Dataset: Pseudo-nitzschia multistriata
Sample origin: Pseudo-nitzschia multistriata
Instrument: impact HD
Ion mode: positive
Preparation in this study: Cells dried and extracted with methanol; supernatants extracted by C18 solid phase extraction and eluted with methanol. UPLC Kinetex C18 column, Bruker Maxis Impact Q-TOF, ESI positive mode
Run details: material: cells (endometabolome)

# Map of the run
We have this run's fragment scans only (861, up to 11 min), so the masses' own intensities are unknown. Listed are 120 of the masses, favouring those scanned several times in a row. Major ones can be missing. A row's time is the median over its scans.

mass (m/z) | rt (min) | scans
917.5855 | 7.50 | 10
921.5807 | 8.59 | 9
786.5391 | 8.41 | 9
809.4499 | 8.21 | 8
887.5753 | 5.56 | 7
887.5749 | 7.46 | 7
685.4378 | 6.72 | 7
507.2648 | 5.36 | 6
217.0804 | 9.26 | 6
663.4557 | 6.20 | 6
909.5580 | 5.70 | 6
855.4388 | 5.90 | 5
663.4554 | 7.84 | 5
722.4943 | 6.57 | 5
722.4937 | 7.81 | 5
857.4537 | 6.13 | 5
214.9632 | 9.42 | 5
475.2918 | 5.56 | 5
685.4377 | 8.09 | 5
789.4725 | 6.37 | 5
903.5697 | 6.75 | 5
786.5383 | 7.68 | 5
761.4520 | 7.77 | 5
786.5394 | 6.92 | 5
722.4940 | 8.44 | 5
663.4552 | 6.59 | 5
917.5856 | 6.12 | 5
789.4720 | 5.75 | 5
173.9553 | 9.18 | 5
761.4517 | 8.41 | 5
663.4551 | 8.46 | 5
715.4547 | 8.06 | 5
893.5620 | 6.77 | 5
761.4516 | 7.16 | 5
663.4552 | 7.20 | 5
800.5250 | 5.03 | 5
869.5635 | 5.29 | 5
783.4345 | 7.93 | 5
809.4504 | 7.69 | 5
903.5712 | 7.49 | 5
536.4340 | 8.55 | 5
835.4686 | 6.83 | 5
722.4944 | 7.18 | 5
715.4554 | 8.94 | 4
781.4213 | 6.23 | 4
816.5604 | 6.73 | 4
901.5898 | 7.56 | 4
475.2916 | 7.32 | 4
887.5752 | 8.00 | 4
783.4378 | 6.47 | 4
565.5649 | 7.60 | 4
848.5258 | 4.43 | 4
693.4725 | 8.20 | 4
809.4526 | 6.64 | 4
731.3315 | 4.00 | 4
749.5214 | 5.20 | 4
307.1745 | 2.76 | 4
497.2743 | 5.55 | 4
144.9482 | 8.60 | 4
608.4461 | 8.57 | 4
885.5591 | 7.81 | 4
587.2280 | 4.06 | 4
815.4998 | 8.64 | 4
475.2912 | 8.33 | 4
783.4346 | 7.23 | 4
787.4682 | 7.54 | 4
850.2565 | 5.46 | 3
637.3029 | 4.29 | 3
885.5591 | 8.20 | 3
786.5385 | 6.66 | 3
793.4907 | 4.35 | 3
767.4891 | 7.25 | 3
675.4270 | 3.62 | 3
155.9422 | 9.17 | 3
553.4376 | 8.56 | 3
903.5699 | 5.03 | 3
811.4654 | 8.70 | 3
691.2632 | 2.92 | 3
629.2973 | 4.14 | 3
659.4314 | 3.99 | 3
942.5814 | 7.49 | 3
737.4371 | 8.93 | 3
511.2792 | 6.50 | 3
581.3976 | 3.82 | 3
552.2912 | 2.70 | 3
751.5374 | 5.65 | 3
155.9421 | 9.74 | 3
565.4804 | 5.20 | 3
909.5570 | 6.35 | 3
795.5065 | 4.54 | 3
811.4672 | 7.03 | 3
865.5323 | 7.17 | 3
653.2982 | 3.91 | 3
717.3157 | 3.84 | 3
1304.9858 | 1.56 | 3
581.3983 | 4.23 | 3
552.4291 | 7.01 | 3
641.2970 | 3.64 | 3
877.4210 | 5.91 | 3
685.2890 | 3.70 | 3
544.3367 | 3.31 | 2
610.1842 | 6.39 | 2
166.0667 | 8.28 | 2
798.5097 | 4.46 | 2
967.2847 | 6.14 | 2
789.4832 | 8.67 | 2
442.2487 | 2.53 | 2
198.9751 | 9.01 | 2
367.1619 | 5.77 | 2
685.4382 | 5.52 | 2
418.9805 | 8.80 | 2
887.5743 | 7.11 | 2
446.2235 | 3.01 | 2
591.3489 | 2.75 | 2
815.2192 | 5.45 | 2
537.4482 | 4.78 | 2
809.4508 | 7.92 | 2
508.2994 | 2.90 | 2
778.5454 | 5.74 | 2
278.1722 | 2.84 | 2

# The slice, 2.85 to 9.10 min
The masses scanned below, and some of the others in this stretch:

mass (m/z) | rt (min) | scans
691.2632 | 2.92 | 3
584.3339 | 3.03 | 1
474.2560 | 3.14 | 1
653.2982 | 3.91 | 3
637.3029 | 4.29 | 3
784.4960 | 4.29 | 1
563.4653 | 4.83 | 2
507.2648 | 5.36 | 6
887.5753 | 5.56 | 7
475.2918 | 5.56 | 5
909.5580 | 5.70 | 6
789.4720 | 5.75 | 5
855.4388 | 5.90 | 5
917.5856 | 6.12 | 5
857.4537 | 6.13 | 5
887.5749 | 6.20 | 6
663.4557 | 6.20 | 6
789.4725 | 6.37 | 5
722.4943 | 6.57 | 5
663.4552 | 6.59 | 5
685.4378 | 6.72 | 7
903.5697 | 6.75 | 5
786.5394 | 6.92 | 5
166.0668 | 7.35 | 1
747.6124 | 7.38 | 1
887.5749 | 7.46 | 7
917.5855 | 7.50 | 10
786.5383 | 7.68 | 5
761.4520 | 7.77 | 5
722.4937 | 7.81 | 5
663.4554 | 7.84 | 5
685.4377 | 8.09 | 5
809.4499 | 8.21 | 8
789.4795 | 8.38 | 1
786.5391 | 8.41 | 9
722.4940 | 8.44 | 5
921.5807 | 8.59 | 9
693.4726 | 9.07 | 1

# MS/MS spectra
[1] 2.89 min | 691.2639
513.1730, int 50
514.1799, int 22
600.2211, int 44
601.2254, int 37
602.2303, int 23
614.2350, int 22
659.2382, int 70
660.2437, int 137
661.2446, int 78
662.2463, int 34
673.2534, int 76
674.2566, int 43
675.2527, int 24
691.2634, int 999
Best formula C34H39FN8O3S2 as [M+H]+; not identified further.
Annotated peaks: m/z 601.2254 C31H32FN7O3S+•; m/z 602.2303 C32H35FN6OS2+•; m/z 659.2382 C33H36FN8O2S2+ (loss of CH4O); m/z 660.2437 C33H37FN8O2S2+•; m/z 673.2534 C34H38FN8O2S2+ (loss of H2O); m/z 691.2634 precursor

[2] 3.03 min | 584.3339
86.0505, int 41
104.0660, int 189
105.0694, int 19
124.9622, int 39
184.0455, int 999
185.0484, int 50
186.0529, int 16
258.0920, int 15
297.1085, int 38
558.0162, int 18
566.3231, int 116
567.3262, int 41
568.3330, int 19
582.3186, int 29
Losses from the precursor: H2O to 566.3231. Tentative formulas, best first: C32H46N3O7+, score 0.53. The first would be C32H45N3O7 as [M+H]+. If C32H46N3O7+: fragment formulas: 566.3231 C32H44N3O6+, 184.0455 C4H10NO7+.

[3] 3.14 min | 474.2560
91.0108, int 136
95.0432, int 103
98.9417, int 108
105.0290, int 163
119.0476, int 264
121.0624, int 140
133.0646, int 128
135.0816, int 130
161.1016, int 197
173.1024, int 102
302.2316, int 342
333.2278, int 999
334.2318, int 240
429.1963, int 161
Losses from the precursor: C2H7N to 429.1963.

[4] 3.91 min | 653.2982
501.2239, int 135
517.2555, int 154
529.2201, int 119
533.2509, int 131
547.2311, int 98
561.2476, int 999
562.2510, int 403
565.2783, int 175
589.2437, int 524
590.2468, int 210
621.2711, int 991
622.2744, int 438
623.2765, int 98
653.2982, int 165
Ion C37H41N4O7+, likely [M+H]+ of C37H40N4O7; structure open. Confidence 0.96. Class: Tetrapyrroles and derivatives.
Annotated peaks: m/z 517.2555 C30H35N3O5+•; m/z 529.2201 C30H31N3O6+•; m/z 533.2509 C30H35N3O6+•; m/z 561.2476 C31H35N3O7+•; m/z 589.2437 C35H33N4O5+; m/z 621.2711 C36H37N4O6+ (loss of CH4O); m/z 653.2982 precursor
Structure candidates for C37H40N4O7 [M+H]+, most likely first: C=Cc1c(C)c2cc3nc(c4c5nc(cc6[nH]c(cc1[nH]2)c(C)c6CC)C(C)=C5C(=O)OC4(OC)C(=O)OC)C(CCC(=O)OC)C3C 0.08; C=Cc1c(C)c2cc3nc(c(C(=O)C(=O)OC)c4nc(cc5[nH]c(cc1[nH]2)c(C)c5CC)C(C)=C4C(=O)OC)C(CCC(=O)OC)C3C (in silico) 0.03; something else 0.89

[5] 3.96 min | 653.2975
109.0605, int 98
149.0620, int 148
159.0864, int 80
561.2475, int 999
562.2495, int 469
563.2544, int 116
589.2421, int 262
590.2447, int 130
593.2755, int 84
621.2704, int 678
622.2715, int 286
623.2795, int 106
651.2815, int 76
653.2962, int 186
Ion C37H41N4O7+, likely [M+H]+ of C37H40N4O7; structure open. Confidence 0.91. Class: Tetrapyrroles and derivatives.
Annotated peaks: m/z 109.0605 C2H9N2O3+; m/z 561.2475 C31H35N3O7+•; m/z 593.2755 C35H37N4O5+ (loss of C2H4O2); m/z 621.2704 C36H37N4O6+ (loss of CH4O); m/z 653.2962 precursor
Structure candidates for C37H40N4O7 [M+H]+, most likely first: C=Cc1c(C)c2cc3nc(c4c5nc(cc6[nH]c(cc1[nH]2)c(C)c6CC)C(C)=C5C(=O)OC4(OC)C(=O)OC)C(CCC(=O)OC)C3C 0.08; C=Cc1c(C)c2cc3nc(c(C(=O)C(=O)OC)c4nc(cc5[nH]c(cc1[nH]2)c(C)c5CC)C(C)=C4C(=O)OC)C(CCC(=O)OC)C3C (in silico) 0.03; something else 0.89

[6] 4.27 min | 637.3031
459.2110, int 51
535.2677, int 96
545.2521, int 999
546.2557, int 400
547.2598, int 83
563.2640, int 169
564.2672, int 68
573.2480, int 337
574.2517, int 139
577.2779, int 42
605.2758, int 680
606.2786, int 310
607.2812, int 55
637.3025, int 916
Ion C37H41N4O6+, likely [M+H]+ of C37H40N4O6; structure open. Confidence 0.99. Class: Tetrapyrroles and derivatives.
Annotated peaks: m/z 545.2521 C31H35N3O6+•; m/z 563.2640 C34H35N4O4+ (loss of C3H6O2); m/z 573.2480 C35H33N4O4+; m/z 605.2758 C36H37N4O5+ (loss of CH4O); m/z 637.3025 precursor
Structure candidates for C37H40N4O6 [M+H]+, most likely first: C=Cc1c(C)c2cc3[nH]c(cc4nc(c(CC(=O)OC)c5nc(cc1[nH]2)C(C)=C5C(=O)OC)C(CCC(=O)OC)C4C)c(C)c3C=C 0.33; C=Cc1cc2cc3[nH]c(cc4nc(cc5nc(cc1[nH]2)C(C)=C5CCC(=O)OC)C(CCC(=O)OC)=C4C)c(C)c3CCC(=O)OC 0.03; something else 0.64

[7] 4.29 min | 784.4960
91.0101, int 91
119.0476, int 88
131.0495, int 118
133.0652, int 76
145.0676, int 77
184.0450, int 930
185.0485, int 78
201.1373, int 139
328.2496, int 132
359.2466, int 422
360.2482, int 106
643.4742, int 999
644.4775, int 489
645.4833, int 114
Level 3: PE 40:10 | C45H70NO8P | [M+H]+.
Annotated peaks: m/z 131.0495 C9H7O+; m/z 133.0652 C9H9O+; m/z 359.2466 C22H33NO3+•; m/z 643.4742 C43H63O4+

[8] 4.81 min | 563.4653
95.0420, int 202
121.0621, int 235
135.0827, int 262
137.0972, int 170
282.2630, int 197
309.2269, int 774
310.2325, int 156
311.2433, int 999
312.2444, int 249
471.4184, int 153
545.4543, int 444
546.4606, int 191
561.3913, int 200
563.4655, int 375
Losses from the precursor: H2O to 545.4543.

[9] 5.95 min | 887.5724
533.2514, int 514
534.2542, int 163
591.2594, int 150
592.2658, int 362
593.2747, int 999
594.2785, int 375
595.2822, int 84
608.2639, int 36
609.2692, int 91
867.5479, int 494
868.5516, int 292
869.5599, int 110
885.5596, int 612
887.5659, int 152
Ion C55H75N4O6+, likely [M+H]+ of C55H74N4O6; structure open. Confidence 0.93. Class: Tetrapyrroles and derivatives.
Annotated peaks: m/z 533.2514 C30H35N3O6+•; m/z 591.2594 C35H35N4O5+; m/z 593.2747 C35H37N4O5+; m/z 609.2692 C35H37N4O6+; m/z 868.5516 C55H72N4O5+•; m/z 869.5599 C55H73N4O5+ (loss of H2O)

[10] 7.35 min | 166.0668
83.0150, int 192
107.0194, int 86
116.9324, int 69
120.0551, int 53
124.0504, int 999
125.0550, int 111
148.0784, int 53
Not annotated.

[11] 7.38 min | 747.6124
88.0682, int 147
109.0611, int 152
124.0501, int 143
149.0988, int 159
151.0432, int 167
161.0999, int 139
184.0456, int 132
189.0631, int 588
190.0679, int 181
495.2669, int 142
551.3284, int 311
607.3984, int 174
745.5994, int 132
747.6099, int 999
Small ions: 124.0501 C5H6N3O+.

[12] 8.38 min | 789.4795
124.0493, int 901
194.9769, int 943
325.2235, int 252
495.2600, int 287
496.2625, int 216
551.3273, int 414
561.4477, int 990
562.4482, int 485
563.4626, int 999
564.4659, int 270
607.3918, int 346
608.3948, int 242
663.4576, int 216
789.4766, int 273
No confident match or formula.

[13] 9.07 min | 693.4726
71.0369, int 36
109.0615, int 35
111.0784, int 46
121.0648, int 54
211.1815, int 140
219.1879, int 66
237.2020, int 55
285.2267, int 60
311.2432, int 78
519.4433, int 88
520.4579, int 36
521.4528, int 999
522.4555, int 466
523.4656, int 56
Tentative composition C36H70O10P+.

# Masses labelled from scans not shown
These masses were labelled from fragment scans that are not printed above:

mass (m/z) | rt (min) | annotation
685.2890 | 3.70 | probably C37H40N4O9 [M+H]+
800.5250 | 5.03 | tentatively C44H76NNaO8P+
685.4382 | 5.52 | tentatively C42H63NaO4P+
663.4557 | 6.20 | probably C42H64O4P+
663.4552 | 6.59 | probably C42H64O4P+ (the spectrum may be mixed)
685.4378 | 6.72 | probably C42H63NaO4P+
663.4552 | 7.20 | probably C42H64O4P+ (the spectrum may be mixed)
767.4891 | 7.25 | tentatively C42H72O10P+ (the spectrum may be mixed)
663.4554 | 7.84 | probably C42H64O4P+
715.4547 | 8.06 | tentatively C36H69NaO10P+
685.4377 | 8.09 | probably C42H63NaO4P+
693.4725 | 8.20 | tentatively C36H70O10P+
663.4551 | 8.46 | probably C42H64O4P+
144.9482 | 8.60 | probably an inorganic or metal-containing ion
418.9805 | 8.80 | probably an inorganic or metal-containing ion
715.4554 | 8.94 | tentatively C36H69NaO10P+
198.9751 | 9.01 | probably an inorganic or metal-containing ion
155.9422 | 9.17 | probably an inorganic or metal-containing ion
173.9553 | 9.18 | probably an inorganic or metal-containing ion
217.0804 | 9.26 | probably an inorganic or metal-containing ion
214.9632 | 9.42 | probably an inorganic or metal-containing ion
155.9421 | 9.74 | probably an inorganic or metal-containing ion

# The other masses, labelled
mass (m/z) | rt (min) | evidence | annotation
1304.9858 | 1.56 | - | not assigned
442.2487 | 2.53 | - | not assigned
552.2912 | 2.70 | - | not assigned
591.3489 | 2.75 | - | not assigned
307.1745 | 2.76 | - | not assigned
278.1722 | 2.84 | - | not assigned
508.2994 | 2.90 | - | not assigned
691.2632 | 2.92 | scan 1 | probably C34H39FN8O3S2 [M+H]+
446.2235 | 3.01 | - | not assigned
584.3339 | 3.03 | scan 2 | not assigned
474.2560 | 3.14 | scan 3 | not assigned
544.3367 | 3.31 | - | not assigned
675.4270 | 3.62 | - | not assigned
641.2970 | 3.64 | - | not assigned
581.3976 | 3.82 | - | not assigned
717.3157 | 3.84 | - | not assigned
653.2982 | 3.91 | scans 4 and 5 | probably C37H40N4O7 [M+H]+
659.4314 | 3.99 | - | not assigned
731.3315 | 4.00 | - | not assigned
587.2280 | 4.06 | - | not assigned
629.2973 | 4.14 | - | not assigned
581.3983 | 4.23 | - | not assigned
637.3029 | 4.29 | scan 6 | probably C37H40N4O6 [M+H]+
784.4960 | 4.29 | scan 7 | PE 40:10, C45H70NO8P [M+H]+
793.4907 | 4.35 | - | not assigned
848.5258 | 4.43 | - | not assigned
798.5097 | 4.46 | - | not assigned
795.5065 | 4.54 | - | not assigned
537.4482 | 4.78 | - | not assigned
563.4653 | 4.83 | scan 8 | not assigned
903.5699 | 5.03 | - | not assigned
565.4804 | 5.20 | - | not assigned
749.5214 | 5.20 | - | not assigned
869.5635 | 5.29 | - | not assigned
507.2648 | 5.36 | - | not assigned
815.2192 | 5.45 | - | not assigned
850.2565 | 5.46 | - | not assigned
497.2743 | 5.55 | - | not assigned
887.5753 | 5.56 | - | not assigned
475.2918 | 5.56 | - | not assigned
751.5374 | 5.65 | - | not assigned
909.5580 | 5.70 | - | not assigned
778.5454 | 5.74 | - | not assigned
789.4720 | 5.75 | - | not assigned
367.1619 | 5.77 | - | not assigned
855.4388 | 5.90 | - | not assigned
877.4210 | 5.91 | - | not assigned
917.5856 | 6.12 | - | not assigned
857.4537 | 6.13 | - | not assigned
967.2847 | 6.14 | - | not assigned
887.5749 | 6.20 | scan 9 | probably C55H74N4O6 [M+H]+
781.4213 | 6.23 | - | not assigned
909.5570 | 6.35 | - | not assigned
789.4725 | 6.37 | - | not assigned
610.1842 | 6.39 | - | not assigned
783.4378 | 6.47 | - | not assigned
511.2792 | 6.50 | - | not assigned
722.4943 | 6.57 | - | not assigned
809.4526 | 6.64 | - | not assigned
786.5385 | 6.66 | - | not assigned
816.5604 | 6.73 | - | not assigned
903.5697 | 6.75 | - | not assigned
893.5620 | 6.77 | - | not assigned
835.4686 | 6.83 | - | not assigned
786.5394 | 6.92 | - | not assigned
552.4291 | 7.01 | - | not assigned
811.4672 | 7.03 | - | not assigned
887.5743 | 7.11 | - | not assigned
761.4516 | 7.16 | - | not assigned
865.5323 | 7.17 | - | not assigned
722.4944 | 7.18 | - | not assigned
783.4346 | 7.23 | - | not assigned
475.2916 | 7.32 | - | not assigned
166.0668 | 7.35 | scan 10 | not assigned
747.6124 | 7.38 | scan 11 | not assigned
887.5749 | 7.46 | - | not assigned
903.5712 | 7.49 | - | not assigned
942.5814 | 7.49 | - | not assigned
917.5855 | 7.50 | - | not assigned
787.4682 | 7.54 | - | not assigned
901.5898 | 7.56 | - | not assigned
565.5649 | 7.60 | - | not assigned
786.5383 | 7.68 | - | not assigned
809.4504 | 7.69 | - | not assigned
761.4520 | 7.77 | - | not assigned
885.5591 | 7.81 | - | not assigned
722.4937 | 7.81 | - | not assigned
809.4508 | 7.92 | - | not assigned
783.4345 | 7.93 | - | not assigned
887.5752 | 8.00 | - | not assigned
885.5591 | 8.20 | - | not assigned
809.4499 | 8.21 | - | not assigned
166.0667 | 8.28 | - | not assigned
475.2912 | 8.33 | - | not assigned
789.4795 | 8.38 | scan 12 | not assigned
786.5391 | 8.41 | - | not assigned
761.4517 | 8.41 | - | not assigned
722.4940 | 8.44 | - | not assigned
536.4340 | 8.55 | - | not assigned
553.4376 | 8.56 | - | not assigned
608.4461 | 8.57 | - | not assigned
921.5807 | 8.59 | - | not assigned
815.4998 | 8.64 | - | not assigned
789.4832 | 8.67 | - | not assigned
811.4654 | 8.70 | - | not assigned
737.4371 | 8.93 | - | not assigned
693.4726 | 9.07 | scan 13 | tentatively C36H70O10P+